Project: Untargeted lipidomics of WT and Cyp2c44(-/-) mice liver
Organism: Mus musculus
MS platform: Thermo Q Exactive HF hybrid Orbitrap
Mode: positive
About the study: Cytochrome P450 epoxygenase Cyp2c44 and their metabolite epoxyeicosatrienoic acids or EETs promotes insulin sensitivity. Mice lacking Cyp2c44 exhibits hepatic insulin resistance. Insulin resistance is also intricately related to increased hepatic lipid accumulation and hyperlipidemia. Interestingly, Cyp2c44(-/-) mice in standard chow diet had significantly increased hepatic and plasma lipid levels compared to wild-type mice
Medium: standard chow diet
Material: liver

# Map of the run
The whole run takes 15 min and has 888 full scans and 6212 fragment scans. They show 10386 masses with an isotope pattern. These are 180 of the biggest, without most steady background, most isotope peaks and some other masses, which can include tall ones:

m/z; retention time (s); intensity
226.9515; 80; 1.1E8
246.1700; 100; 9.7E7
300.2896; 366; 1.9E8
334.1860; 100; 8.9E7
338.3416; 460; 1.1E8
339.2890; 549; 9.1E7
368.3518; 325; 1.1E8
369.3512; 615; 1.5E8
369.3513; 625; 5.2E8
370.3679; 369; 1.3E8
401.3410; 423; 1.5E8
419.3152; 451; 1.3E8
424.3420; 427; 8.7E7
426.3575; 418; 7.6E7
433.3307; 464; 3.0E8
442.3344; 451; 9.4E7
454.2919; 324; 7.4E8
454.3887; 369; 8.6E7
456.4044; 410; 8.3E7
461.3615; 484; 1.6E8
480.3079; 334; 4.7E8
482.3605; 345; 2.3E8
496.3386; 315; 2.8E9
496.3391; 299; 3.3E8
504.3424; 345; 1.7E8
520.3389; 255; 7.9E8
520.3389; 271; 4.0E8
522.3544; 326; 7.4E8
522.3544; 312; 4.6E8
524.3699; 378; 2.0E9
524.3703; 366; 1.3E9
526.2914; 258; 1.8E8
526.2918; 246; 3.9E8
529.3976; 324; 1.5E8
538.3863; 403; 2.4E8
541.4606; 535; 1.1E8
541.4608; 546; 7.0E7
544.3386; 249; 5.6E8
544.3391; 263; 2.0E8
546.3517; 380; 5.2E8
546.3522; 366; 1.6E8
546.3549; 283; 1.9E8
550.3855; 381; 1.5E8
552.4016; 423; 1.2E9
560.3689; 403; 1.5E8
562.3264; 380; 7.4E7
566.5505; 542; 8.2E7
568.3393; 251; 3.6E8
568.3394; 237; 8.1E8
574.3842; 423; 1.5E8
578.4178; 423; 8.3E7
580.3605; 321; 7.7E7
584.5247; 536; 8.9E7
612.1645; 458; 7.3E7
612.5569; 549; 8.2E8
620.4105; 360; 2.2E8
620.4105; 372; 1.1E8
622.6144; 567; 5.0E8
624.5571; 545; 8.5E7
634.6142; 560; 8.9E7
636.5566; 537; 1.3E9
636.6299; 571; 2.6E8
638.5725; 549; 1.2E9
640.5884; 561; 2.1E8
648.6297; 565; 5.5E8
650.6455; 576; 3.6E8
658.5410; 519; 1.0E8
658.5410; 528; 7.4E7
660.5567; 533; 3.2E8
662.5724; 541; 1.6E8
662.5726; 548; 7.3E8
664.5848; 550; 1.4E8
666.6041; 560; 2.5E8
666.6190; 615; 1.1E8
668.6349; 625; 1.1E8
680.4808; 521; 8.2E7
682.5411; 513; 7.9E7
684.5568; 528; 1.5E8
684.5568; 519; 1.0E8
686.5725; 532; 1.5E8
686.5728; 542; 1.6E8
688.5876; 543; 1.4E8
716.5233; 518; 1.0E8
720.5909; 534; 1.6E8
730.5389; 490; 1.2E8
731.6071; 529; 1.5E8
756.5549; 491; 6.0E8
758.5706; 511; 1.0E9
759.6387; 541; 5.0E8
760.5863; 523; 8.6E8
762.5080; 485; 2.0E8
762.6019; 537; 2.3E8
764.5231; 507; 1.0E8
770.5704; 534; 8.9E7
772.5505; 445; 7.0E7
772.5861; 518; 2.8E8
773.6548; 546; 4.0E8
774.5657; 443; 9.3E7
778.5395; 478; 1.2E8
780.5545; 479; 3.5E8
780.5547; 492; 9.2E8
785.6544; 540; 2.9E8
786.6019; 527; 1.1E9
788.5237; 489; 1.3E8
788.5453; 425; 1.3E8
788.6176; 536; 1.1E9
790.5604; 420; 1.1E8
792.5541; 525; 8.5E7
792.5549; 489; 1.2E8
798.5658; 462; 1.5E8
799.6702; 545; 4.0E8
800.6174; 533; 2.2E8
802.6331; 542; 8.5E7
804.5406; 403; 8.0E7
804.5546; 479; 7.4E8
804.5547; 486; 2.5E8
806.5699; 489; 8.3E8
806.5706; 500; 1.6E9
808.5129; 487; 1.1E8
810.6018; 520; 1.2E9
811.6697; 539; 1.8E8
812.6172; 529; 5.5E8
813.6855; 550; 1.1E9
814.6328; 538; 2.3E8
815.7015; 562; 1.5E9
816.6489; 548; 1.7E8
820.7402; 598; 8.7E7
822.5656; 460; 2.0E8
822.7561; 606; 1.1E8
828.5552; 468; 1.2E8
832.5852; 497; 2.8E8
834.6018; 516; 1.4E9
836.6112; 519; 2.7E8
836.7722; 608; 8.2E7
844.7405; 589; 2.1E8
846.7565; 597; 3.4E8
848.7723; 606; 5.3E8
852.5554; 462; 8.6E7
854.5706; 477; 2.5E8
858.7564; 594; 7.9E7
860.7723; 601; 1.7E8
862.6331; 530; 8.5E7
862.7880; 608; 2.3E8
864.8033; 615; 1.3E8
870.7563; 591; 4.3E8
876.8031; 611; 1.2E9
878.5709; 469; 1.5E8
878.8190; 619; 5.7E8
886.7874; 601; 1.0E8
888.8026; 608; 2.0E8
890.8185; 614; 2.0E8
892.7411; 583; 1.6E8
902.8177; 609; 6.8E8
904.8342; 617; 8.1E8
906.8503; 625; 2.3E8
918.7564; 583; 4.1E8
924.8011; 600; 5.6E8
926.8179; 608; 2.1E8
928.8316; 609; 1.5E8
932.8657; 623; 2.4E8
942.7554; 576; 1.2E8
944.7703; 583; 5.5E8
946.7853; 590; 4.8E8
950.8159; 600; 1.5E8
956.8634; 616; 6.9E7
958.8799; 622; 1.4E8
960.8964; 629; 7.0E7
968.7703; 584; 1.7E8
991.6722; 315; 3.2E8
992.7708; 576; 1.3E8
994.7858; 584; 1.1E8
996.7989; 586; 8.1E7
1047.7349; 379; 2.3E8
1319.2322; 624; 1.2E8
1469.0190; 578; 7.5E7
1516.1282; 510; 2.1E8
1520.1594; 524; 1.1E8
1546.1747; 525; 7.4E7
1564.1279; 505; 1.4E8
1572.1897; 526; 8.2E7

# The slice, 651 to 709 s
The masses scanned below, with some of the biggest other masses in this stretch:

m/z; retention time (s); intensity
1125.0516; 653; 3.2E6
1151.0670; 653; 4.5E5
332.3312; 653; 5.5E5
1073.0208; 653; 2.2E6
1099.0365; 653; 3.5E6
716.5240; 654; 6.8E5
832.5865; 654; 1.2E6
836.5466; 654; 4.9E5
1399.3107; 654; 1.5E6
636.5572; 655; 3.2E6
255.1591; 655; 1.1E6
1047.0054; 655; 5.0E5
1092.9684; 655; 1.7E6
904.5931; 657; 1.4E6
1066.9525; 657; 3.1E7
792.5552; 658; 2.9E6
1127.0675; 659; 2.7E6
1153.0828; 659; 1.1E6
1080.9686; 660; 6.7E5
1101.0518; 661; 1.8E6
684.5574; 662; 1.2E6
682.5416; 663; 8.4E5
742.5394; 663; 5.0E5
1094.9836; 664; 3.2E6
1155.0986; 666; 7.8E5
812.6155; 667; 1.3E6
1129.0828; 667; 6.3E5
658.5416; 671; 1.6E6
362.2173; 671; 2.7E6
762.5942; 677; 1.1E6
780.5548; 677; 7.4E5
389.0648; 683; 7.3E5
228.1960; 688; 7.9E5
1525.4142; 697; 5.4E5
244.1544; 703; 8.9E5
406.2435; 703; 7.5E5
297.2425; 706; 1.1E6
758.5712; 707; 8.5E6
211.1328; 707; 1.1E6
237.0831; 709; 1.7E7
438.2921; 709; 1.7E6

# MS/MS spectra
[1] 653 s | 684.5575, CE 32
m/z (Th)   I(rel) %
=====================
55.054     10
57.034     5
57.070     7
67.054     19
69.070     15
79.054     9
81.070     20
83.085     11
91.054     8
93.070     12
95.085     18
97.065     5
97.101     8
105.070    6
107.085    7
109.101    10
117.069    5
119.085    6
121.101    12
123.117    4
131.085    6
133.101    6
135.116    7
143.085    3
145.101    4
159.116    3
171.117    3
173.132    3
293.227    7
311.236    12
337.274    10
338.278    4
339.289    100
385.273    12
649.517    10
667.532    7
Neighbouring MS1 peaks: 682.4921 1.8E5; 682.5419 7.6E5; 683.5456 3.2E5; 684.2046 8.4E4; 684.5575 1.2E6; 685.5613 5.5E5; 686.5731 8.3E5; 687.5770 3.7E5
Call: Tentative composition C43H74NO5+.
Peaks:
- 667.532 C43H71O5+ loss of NH3
- 649.517 C43H69O4+ loss of H2O + NH3
- 385.273 C25H37O3+
- 339.289 C21H39O3+
- 337.274 C21H37O3+
- 311.236 C22H31O+
- 293.227 C22H29+
- 135.116 C10H15+
- 133.101 C10H13+
- 131.085 C10H11+
- 119.085 C9H11+
- 117.069 C9H9+
- 109.101 C8H13+
- 107.085 C8H11+
- 105.070 C8H9+
- 97.101 C7H13+
- 97.065 C6H9O+
- 95.085 C7H11+
- 93.070 C7H9+
- 91.054 C7H7+
- 83.085 C6H11+
- 81.070 C6H9+
- 79.054 C6H7+
- 69.070 C5H9+
- 67.054 C5H7+
- 57.070 C4H9+
- 57.034 C3H5O+
- 55.054 C4H7+

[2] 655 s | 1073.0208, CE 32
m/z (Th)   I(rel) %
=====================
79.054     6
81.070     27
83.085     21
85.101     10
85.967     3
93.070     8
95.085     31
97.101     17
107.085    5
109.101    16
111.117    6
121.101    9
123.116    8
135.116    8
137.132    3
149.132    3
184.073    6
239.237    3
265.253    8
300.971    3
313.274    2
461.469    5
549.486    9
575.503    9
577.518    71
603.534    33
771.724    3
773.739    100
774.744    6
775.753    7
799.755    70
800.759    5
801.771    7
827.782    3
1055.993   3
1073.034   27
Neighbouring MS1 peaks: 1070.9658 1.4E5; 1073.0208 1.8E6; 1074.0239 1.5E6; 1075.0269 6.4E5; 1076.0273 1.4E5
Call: Tentative composition C69H134NO6+.
Peaks:
- 801.771 C53H101O4+
- 799.755 C53H99O4+
- 775.753 C51H99O4+
- 773.739 C51H97O4+
- 603.534 C39H71O4+
- 461.469 C32H61O+
- 265.253 C18H33O+
- 135.116 C10H15+
- 111.117 C8H15+
- 109.101 C8H13+
- 107.085 C8H11+
- 97.101 C7H13+
- 95.085 C7H11+
- 93.070 C7H9+
- 85.101 C6H13+
- 83.085 C6H11+
- 81.070 C6H9+
- 79.054 C6H7+

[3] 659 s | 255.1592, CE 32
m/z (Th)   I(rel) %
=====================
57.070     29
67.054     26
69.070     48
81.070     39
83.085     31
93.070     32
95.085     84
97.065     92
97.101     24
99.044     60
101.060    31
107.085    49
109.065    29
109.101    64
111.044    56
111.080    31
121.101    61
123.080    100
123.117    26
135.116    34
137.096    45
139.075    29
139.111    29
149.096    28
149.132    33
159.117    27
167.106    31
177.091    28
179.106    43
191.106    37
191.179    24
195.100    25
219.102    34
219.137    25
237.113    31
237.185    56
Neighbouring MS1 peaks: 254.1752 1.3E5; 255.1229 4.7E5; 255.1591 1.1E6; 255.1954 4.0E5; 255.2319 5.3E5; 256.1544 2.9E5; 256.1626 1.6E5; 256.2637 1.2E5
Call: Ion C14H23O4+, likely [M+H]+ of C14H22O4; structure open. (p = 0.77) The spectrum may be mixed.
Peaks:
- 219.137 C14H19O2+ loss of 2 H2O
- 195.100 C11H15O3+ loss of C3H8O
- 191.106 C12H15O2+
- 179.106 C11H15O2+ loss of C3H8O2
- 177.091 C11H13O2+
- 167.106 C10H15O2+ loss of C4H8O2
- 159.117 C12H15+
- 149.132 C11H17+
- 149.096 C10H13O+
- 139.111 C9H15O+
- 139.075 C8H11O2+
- 137.096 C9H13O+
- 135.116 C10H15+
- 111.080 C7H11O+
- 111.044 C6H7O2+
- 109.101 C8H13+
- 109.065 C7H9O+
- 107.085 C8H11+
- 101.060 C5H9O2+
- 99.044 C5H7O2+
- 97.101 C7H13+
- 97.065 C6H9O+
- 95.085 C7H11+
- 93.070 C7H9+
- 83.085 C6H11+
- 81.070 C6H9+
- 69.070 C5H9+
- 67.054 C5H7+
- 57.070 C4H9+

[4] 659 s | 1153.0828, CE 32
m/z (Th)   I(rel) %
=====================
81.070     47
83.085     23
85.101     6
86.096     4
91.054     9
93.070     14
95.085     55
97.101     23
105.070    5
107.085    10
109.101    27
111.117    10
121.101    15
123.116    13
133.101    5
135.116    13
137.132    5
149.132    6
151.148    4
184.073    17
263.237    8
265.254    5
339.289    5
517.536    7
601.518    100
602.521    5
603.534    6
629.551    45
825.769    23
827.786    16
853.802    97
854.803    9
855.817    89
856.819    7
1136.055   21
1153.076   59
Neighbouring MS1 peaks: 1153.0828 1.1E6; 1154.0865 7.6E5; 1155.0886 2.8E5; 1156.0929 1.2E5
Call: Tentative composition C75H142NO6+. (p = 0.66).
Peaks:
- 1153.076 C75H142NO6+ precursor
- 1136.055 C75H139O6+ loss of NH3
- 855.817 C57H107O4+
- 853.802 C57H105O4+
- 827.786 C55H103O4+
- 825.769 C55H101O4+
- 517.536 C36H69O+
- 339.289 C21H39O3+
- 265.254 C18H33O+
- 263.237 C18H31O+
- 149.132 C11H17+
- 137.132 C10H17+
- 135.116 C10H15+
- 133.101 C10H13+
- 111.117 C8H15+
- 109.101 C8H13+
- 107.085 C8H11+
- 105.070 C8H9+
- 97.101 C7H13+
- 95.085 C7H11+
- 93.070 C7H9+
- 91.054 C7H7+
- 85.101 C6H13+
- 83.085 C6H11+
- 81.070 C6H9+

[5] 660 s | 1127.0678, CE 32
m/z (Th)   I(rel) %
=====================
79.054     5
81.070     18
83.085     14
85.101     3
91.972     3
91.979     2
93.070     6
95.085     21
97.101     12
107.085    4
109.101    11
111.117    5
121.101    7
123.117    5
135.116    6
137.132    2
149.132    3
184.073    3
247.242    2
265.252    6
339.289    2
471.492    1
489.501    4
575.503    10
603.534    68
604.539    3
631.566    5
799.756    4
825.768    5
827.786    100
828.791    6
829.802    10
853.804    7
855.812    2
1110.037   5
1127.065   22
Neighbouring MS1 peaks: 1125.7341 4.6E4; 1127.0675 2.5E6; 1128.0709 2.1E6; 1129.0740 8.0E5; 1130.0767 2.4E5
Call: Tentative composition C73H140NO6+.
Peaks:
- 1127.065 C73H140NO6+ precursor
- 1110.037 C73H137O6+ loss of NH3
- 853.804 C57H105O4+
- 829.802 C55H105O4+
- 827.786 C55H103O4+
- 825.768 C55H101O4+
- 631.566 C41H75O4+
- 489.501 C34H65O+
- 265.252 C18H33O+
- 135.116 C10H15+
- 111.117 C8H15+
- 109.101 C8H13+
- 97.101 C7H13+
- 95.085 C7H11+
- 93.070 C7H9+
- 83.085 C6H11+
- 81.070 C6H9+
- 79.054 C6H7+

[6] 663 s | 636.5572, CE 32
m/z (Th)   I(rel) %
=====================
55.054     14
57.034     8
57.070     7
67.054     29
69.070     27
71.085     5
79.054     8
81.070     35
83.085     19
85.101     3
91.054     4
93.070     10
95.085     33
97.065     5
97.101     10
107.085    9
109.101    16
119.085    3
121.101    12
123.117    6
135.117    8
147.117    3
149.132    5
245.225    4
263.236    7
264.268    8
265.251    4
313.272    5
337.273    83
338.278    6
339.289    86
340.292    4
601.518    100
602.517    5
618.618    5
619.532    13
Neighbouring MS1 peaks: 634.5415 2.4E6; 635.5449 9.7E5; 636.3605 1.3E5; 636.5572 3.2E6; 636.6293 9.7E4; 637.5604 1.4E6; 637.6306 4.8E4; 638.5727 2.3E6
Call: Fragments are those of a diacylglycerol. Mass fits DG 18:1_18:2, C39H70O5, as [M+NH4]+. Chain lengths come from the fragments; sn-positions and double-bond positions are open.
Peaks:
- 619.532 C39H71O5+ loss of NH3
- 602.517 C38H68NO4+
- 601.518 C39H69O4+ loss of H2O + NH3
- 339.289 C21H39O3+
- 337.273 C21H37O3+
- 313.272 C19H37O3+
- 265.251 C18H33O+
- 264.268 C18H34N+
- 263.236 C18H31O+
- 149.132 C11H17+
- 135.117 C10H15+
- 109.101 C8H13+
- 107.085 C8H11+
- 97.101 C7H13+
- 97.065 C6H9O+
- 95.085 C7H11+
- 93.070 C7H9+
- 91.054 C7H7+
- 83.085 C6H11+
- 81.070 C6H9+
- 79.054 C6H7+
- 71.085 C5H11+
- 69.070 C5H9+
- 67.054 C5H7+
- 57.070 C4H9+
- 57.034 C3H5O+
- 55.054 C4H7+

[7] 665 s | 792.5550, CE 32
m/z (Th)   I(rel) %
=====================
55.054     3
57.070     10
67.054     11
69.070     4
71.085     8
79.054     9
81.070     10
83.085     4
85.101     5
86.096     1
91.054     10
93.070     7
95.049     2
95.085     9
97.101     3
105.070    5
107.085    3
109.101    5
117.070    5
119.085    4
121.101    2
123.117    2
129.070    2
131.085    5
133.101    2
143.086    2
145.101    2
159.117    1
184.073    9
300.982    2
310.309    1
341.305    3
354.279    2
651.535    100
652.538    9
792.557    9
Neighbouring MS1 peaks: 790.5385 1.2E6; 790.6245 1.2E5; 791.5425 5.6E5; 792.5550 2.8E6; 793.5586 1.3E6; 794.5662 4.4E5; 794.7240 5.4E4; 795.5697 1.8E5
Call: Ion formula C45H79NO8P+; adduct and structure open. (p = 0.99). Likely class: Glycerophospholipids.
Peaks:
- 792.557 C45H79NO8P+ precursor
- 651.535 C43H71O4+
- 184.073 C5H15NO4P+
- 131.085 C10H11+
- 119.085 C9H11+
- 117.070 C9H9+
- 109.101 C8H13+
- 105.070 C8H9+
- 95.085 C7H11+
- 93.070 C7H9+
- 91.054 C7H7+
- 85.101 C6H13+
- 81.070 C6H9+
- 79.054 C6H7+
- 71.085 C5H11+
- 69.070 C5H9+
- 67.054 C5H7+
- 57.070 C4H9+

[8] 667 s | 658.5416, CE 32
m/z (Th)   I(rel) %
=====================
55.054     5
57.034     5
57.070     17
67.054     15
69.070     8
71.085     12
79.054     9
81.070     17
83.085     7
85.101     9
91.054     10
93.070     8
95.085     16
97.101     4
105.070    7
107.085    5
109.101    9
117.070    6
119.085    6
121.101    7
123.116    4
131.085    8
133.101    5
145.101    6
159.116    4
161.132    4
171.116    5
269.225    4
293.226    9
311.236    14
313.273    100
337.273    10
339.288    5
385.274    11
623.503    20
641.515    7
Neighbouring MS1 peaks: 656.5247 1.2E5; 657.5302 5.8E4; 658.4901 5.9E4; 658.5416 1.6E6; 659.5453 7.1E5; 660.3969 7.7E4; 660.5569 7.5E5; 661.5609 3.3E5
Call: Ion C41H72NO5+, likely [M+NH4]+ of C41H68O5; structure open. (p = 0.99).
Peaks:
- 641.515 C41H69O5+ loss of NH3
- 623.503 C41H67O4+ loss of H2O + NH3
- 385.274 C25H37O3+
- 339.288 C21H39O3+
- 337.273 C21H37O3+
- 313.273 C19H37O3+
- 311.236 C22H31O+
- 293.226 C22H29+
- 269.225 C20H29+
- 171.116 C13H15+
- 161.132 C12H17+
- 159.116 C12H15+
- 145.101 C11H13+
- 133.101 C10H13+
- 131.085 C10H11+
- 119.085 C9H11+
- 117.070 C9H9+
- 109.101 C8H13+
- 107.085 C8H11+
- 105.070 C8H9+
- 95.085 C7H11+
- 93.070 C7H9+
- 91.054 C7H7+
- 85.101 C6H13+
- 83.085 C6H11+
- 81.070 C6H9+
- 79.054 C6H7+
- 71.085 C5H11+
- 69.070 C5H9+
- 67.054 C5H7+
- 57.070 C4H9+
- 57.034 C3H5O+
- 55.054 C4H7+

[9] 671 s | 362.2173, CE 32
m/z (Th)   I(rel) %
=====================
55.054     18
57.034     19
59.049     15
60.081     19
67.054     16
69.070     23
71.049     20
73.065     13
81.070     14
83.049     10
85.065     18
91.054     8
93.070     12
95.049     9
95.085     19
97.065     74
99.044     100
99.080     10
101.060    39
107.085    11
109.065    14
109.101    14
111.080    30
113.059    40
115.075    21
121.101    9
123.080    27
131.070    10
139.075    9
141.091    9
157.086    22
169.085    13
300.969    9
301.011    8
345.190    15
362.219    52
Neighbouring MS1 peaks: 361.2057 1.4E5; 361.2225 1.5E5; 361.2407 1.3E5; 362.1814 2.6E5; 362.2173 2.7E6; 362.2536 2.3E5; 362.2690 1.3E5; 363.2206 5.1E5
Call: Tentative composition C17H32NO7+. (p = 0.56).
Structure candidates for C17H28O7 [M+NH4]+, most likely first:
- Monic acid A, CC(=CC(=O)O)CC1OCC(CC2OC2C(C)C(C)O)C(O)C1O: 0.19
- none of these: 0.81
Peaks:
- 362.219 C17H32NO7+ precursor
- 345.190 C17H29O7+ loss of NH3
- 169.085 C9H13O3+
- 157.086 C8H13O3+
- 141.091 C8H13O2+
- 139.075 C8H11O2+
- 131.070 C6H11O3+
- 115.075 C6H11O2+
- 113.059 C6H9O2+
- 111.080 C7H11O+
- 109.101 C8H13+
- 109.065 C7H9O+
- 107.085 C8H11+
- 101.060 C5H9O2+
- 99.080 C6H11O+
- 99.044 C5H7O2+
- 97.065 C6H9O+
- 95.085 C7H11+
- 95.049 C6H7O+
- 93.070 C7H9+
- 91.054 C7H7+
- 85.065 C5H9O+
- 83.049 C5H7O+
- 81.070 C6H9+
- 73.065 C4H9O+
- 71.049 C4H7O+
- 69.070 C5H9+
- 67.054 C5H7+
- 59.049 C3H7O+
- 57.034 C3H5O+
- 55.054 C4H7+

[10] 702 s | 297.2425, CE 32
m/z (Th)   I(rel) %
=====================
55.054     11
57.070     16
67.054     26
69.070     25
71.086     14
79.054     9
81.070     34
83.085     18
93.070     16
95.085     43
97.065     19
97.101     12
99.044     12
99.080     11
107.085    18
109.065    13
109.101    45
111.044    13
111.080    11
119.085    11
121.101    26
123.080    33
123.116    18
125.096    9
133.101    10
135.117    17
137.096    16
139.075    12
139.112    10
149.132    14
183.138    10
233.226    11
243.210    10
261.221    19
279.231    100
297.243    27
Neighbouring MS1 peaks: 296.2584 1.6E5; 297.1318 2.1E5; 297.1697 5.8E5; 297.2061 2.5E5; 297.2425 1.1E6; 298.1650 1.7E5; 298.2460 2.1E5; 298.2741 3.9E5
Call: Ion formula C18H33O3+; adduct and structure open. (p = 1.00).
Peaks:
- 297.243 C18H33O3+ precursor
- 279.231 C18H31O2+ loss of H2O
- 261.221 C18H29O+ loss of 2 H2O
- 243.210 C18H27+ loss of 3 H2O
- 233.226 C17H29+ loss of CH2O2 + H2O
- 183.138 C11H19O2+
- 149.132 C11H17+
- 139.112 C9H15O+
- 139.075 C8H11O2+
- 137.096 C9H13O+
- 135.117 C10H15+
- 133.101 C10H13+
- 125.096 C8H13O+
- 119.085 C9H11+
- 111.080 C7H11O+
- 111.044 C6H7O2+
- 109.101 C8H13+
- 109.065 C7H9O+
- 107.085 C8H11+
- 99.080 C6H11O+
- 99.044 C5H7O2+
- 97.101 C7H13+
- 97.065 C6H9O+
- 95.085 C7H11+
- 93.070 C7H9+
- 83.085 C6H11+
- 81.070 C6H9+
- 79.054 C6H7+
- 71.086 C5H11+
- 69.070 C5H9+
- 67.054 C5H7+
- 57.070 C4H9+
- 55.054 C4H7+

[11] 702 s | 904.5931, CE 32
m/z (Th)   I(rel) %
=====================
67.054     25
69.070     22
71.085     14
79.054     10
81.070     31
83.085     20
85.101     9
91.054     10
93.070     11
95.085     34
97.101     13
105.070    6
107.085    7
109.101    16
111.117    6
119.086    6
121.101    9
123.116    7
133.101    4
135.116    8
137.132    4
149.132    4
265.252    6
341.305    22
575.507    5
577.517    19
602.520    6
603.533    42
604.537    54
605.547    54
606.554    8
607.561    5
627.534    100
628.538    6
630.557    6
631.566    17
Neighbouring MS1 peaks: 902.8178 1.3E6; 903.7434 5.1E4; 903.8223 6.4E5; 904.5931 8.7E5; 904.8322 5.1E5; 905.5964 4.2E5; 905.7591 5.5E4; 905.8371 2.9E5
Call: Level 3: PI 38:4 | C47H83O13P | [M+NH4]+. Sum composition; the individual chains are not resolved.
Peaks:
- 631.566 C41H75O4+
- 627.534 C41H71O4+
- 606.554 C35H77NO4P+
- 605.547 C39H73O4+
- 603.533 C39H71O4+
- 577.517 C37H69O4+
- 341.305 C21H41O3+
- 265.252 C18H33O+
- 135.116 C10H15+
- 119.086 C9H11+
- 111.117 C8H15+
- 109.101 C8H13+
- 107.085 C8H11+
- 105.070 C8H9+
- 97.101 C7H13+
- 95.085 C7H11+
- 93.070 C7H9+
- 91.054 C7H7+
- 85.101 C6H13+
- 83.085 C6H11+
- 81.070 C6H9+
- 79.054 C6H7+
- 71.085 C5H11+
- 69.070 C5H9+
- 67.054 C5H7+

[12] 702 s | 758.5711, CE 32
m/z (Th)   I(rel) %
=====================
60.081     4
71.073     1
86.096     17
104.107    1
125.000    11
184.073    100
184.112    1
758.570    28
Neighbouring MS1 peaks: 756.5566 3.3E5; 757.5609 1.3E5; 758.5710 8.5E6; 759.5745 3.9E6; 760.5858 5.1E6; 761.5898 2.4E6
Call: Fragments are those of a phosphatidylcholine. Mass fits PC 34:2, C42H80NO8P, as [M+H]+. Only the total of carbons and double bonds is known.
Peaks:
- 758.570 C42H81NO8P+ precursor
- 184.073 C5H15NO4P+
- 125.000 C2H6O4P+
- 86.096 C5H12N+
- 60.081 C3H10N+

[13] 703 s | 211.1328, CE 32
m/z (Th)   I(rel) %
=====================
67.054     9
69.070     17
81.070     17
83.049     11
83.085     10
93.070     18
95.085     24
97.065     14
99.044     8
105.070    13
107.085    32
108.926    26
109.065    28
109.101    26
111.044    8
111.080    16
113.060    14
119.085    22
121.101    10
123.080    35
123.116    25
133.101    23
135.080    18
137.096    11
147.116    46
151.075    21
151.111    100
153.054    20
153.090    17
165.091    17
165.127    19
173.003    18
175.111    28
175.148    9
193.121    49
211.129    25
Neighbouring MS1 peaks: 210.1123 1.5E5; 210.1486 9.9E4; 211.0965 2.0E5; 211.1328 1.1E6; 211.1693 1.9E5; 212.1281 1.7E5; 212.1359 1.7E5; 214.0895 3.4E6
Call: Ion formula C12H19O3+; adduct and structure open. (p = 1.00).
Peaks:
- 193.121 C12H17O2+ loss of H2O
- 175.111 C12H15O+ loss of 2 H2O
- 165.127 C11H17O+ loss of CH2O2
- 165.091 C10H13O2+ loss of C2H6O
- 153.090 C9H13O2+ loss of C3H6O
- 153.054 C8H9O3+ loss of C4H10
- 151.111 C10H15O+ loss of C2H4O2
- 151.075 C9H11O2+ loss of C3H8O
- 147.116 C11H15+ loss of CH2O2 + H2O
- 137.096 C9H13O+ loss of C3H6O2
- 135.080 C9H11O+ loss of C3H8O2
- 133.101 C10H13+ loss of C2H6O3
- 119.085 C9H11+ loss of C3H8O3
- 113.060 C6H9O2+ loss of C6H10O
- 111.080 C7H11O+
- 111.044 C6H7O2+
- 109.101 C8H13+
- 109.065 C7H9O+
- 107.085 C8H11+
- 105.070 C8H9+
- 99.044 C5H7O2+
- 97.065 C6H9O+
- 95.085 C7H11+
- 93.070 C7H9+
- 83.085 C6H11+
- 83.049 C5H7O+
- 81.070 C6H9+
- 69.070 C5H9+
- 67.054 C5H7+

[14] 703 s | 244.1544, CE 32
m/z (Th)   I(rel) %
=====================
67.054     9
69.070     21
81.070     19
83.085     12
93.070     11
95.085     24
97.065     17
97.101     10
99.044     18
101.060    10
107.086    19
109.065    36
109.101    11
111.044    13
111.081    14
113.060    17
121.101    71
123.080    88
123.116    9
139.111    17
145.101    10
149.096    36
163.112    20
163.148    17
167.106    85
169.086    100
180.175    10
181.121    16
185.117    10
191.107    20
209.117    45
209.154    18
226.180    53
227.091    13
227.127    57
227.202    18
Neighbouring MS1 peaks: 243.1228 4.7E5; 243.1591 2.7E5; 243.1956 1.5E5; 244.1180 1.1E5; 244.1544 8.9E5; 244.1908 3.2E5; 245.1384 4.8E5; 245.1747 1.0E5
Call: Ion C12H22NO4+, likely [M+NH4]+ of C12H18O4; structure open. (p = 0.93).
Peaks:
- 227.127 C12H19O4+ loss of NH3
- 209.117 C12H17O3+ loss of H2O + NH3
- 191.107 C12H15O2+ loss of 2 H2O + NH3
- 185.117 C10H17O3+ loss of C2H5NO
- 181.121 C11H17O2+ loss of CH5NO2
- 169.086 C9H13O3+ loss of C3H9NO
- 167.106 C10H15O2+ loss of C2H7NO2
- 163.112 C11H15O+
- 149.096 C10H13O+
- 145.101 C11H13+
- 139.111 C9H15O+
- 113.060 C6H9O2+
- 111.081 C7H11O+
- 111.044 C6H7O2+
- 109.101 C8H13+
- 109.065 C7H9O+
- 107.086 C8H11+
- 101.060 C5H9O2+
- 99.044 C5H7O2+
- 97.101 C7H13+
- 97.065 C6H9O+
- 95.085 C7H11+
- 93.070 C7H9+
- 83.085 C6H11+
- 81.070 C6H9+
- 69.070 C5H9+
- 67.054 C5H7+

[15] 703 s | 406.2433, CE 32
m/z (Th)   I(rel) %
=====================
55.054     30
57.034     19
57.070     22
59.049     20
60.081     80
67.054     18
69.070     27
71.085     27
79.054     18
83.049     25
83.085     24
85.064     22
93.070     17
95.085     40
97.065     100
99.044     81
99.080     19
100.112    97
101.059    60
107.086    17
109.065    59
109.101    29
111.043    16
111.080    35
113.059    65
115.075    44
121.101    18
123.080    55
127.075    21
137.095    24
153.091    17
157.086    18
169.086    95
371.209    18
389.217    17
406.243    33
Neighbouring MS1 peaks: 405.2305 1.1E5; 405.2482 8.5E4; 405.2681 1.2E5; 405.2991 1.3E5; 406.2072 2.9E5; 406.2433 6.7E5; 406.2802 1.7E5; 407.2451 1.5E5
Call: Ion formula C19H36NO8+; adduct and structure open. (p = 0.91).
Peaks:
- 406.243 C19H36NO8+ precursor
- 389.217 C19H33O8+ loss of NH3
- 169.086 C9H13O3+
- 157.086 C8H13O3+
- 153.091 C9H13O2+
- 137.095 C9H13O+
- 127.075 C7H11O2+
- 115.075 C6H11O2+
- 113.059 C6H9O2+
- 111.080 C7H11O+
- 111.043 C6H7O2+
- 109.101 C8H13+
- 109.065 C7H9O+
- 107.086 C8H11+
- 101.059 C5H9O2+
- 99.080 C6H11O+
- 99.044 C5H7O2+
- 97.065 C6H9O+
- 95.085 C7H11+
- 93.070 C7H9+
- 85.064 C5H9O+
- 83.085 C6H11+
- 83.049 C5H7O+
- 79.054 C6H7+
- 71.085 C5H11+
- 69.070 C5H9+
- 67.054 C5H7+
- 59.049 C3H7O+
- 57.070 C4H9+
- 57.034 C3H5O+
- 55.054 C4H7+

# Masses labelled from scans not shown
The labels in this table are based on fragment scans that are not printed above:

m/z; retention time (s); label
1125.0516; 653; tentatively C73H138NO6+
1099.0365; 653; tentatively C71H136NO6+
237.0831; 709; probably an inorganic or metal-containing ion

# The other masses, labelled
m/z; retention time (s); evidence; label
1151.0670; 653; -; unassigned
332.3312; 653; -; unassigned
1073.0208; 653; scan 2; tentatively C69H134NO6+
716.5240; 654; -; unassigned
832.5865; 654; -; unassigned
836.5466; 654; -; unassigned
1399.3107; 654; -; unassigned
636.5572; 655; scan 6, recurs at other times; DG 18:1_18:2, C39H70O5 [M+NH4]+ (perhaps background, or a peak's tail)
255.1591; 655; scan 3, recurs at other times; probably C14H22O4 [M+H]+ (the spectrum may be mixed) (perhaps background, or a peak's tail)
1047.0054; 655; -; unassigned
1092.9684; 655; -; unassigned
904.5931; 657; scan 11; PI 38:4, C47H83O13P [M+NH4]+
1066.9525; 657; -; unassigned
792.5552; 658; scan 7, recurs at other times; C45H79NO8P+ (perhaps background, or a peak's tail)
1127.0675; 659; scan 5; tentatively C73H140NO6+
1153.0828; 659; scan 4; tentatively C75H142NO6+
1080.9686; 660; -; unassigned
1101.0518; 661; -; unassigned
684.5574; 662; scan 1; tentatively C43H74NO5+
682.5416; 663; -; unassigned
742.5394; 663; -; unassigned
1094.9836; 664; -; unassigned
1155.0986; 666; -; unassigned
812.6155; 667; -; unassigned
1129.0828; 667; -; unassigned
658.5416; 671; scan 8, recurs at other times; probably C41H68O5 [M+NH4]+ (perhaps background, or a peak's tail)
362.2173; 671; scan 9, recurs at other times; tentatively C17H32NO7+ (perhaps background, or a peak's tail)
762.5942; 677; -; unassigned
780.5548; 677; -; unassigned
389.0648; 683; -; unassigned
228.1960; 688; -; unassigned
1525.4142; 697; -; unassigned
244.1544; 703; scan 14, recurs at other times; probably C12H18O4 [M+NH4]+ (perhaps background, or a peak's tail)
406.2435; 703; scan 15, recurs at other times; C19H36NO8+ (perhaps background, or a peak's tail)
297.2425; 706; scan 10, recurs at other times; C18H33O3+ (perhaps background, or a peak's tail)
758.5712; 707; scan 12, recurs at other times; PC 34:2, C42H80NO8P [M+H]+ (perhaps background, or a peak's tail)
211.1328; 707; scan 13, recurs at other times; C12H19O3+ (perhaps background, or a peak's tail)
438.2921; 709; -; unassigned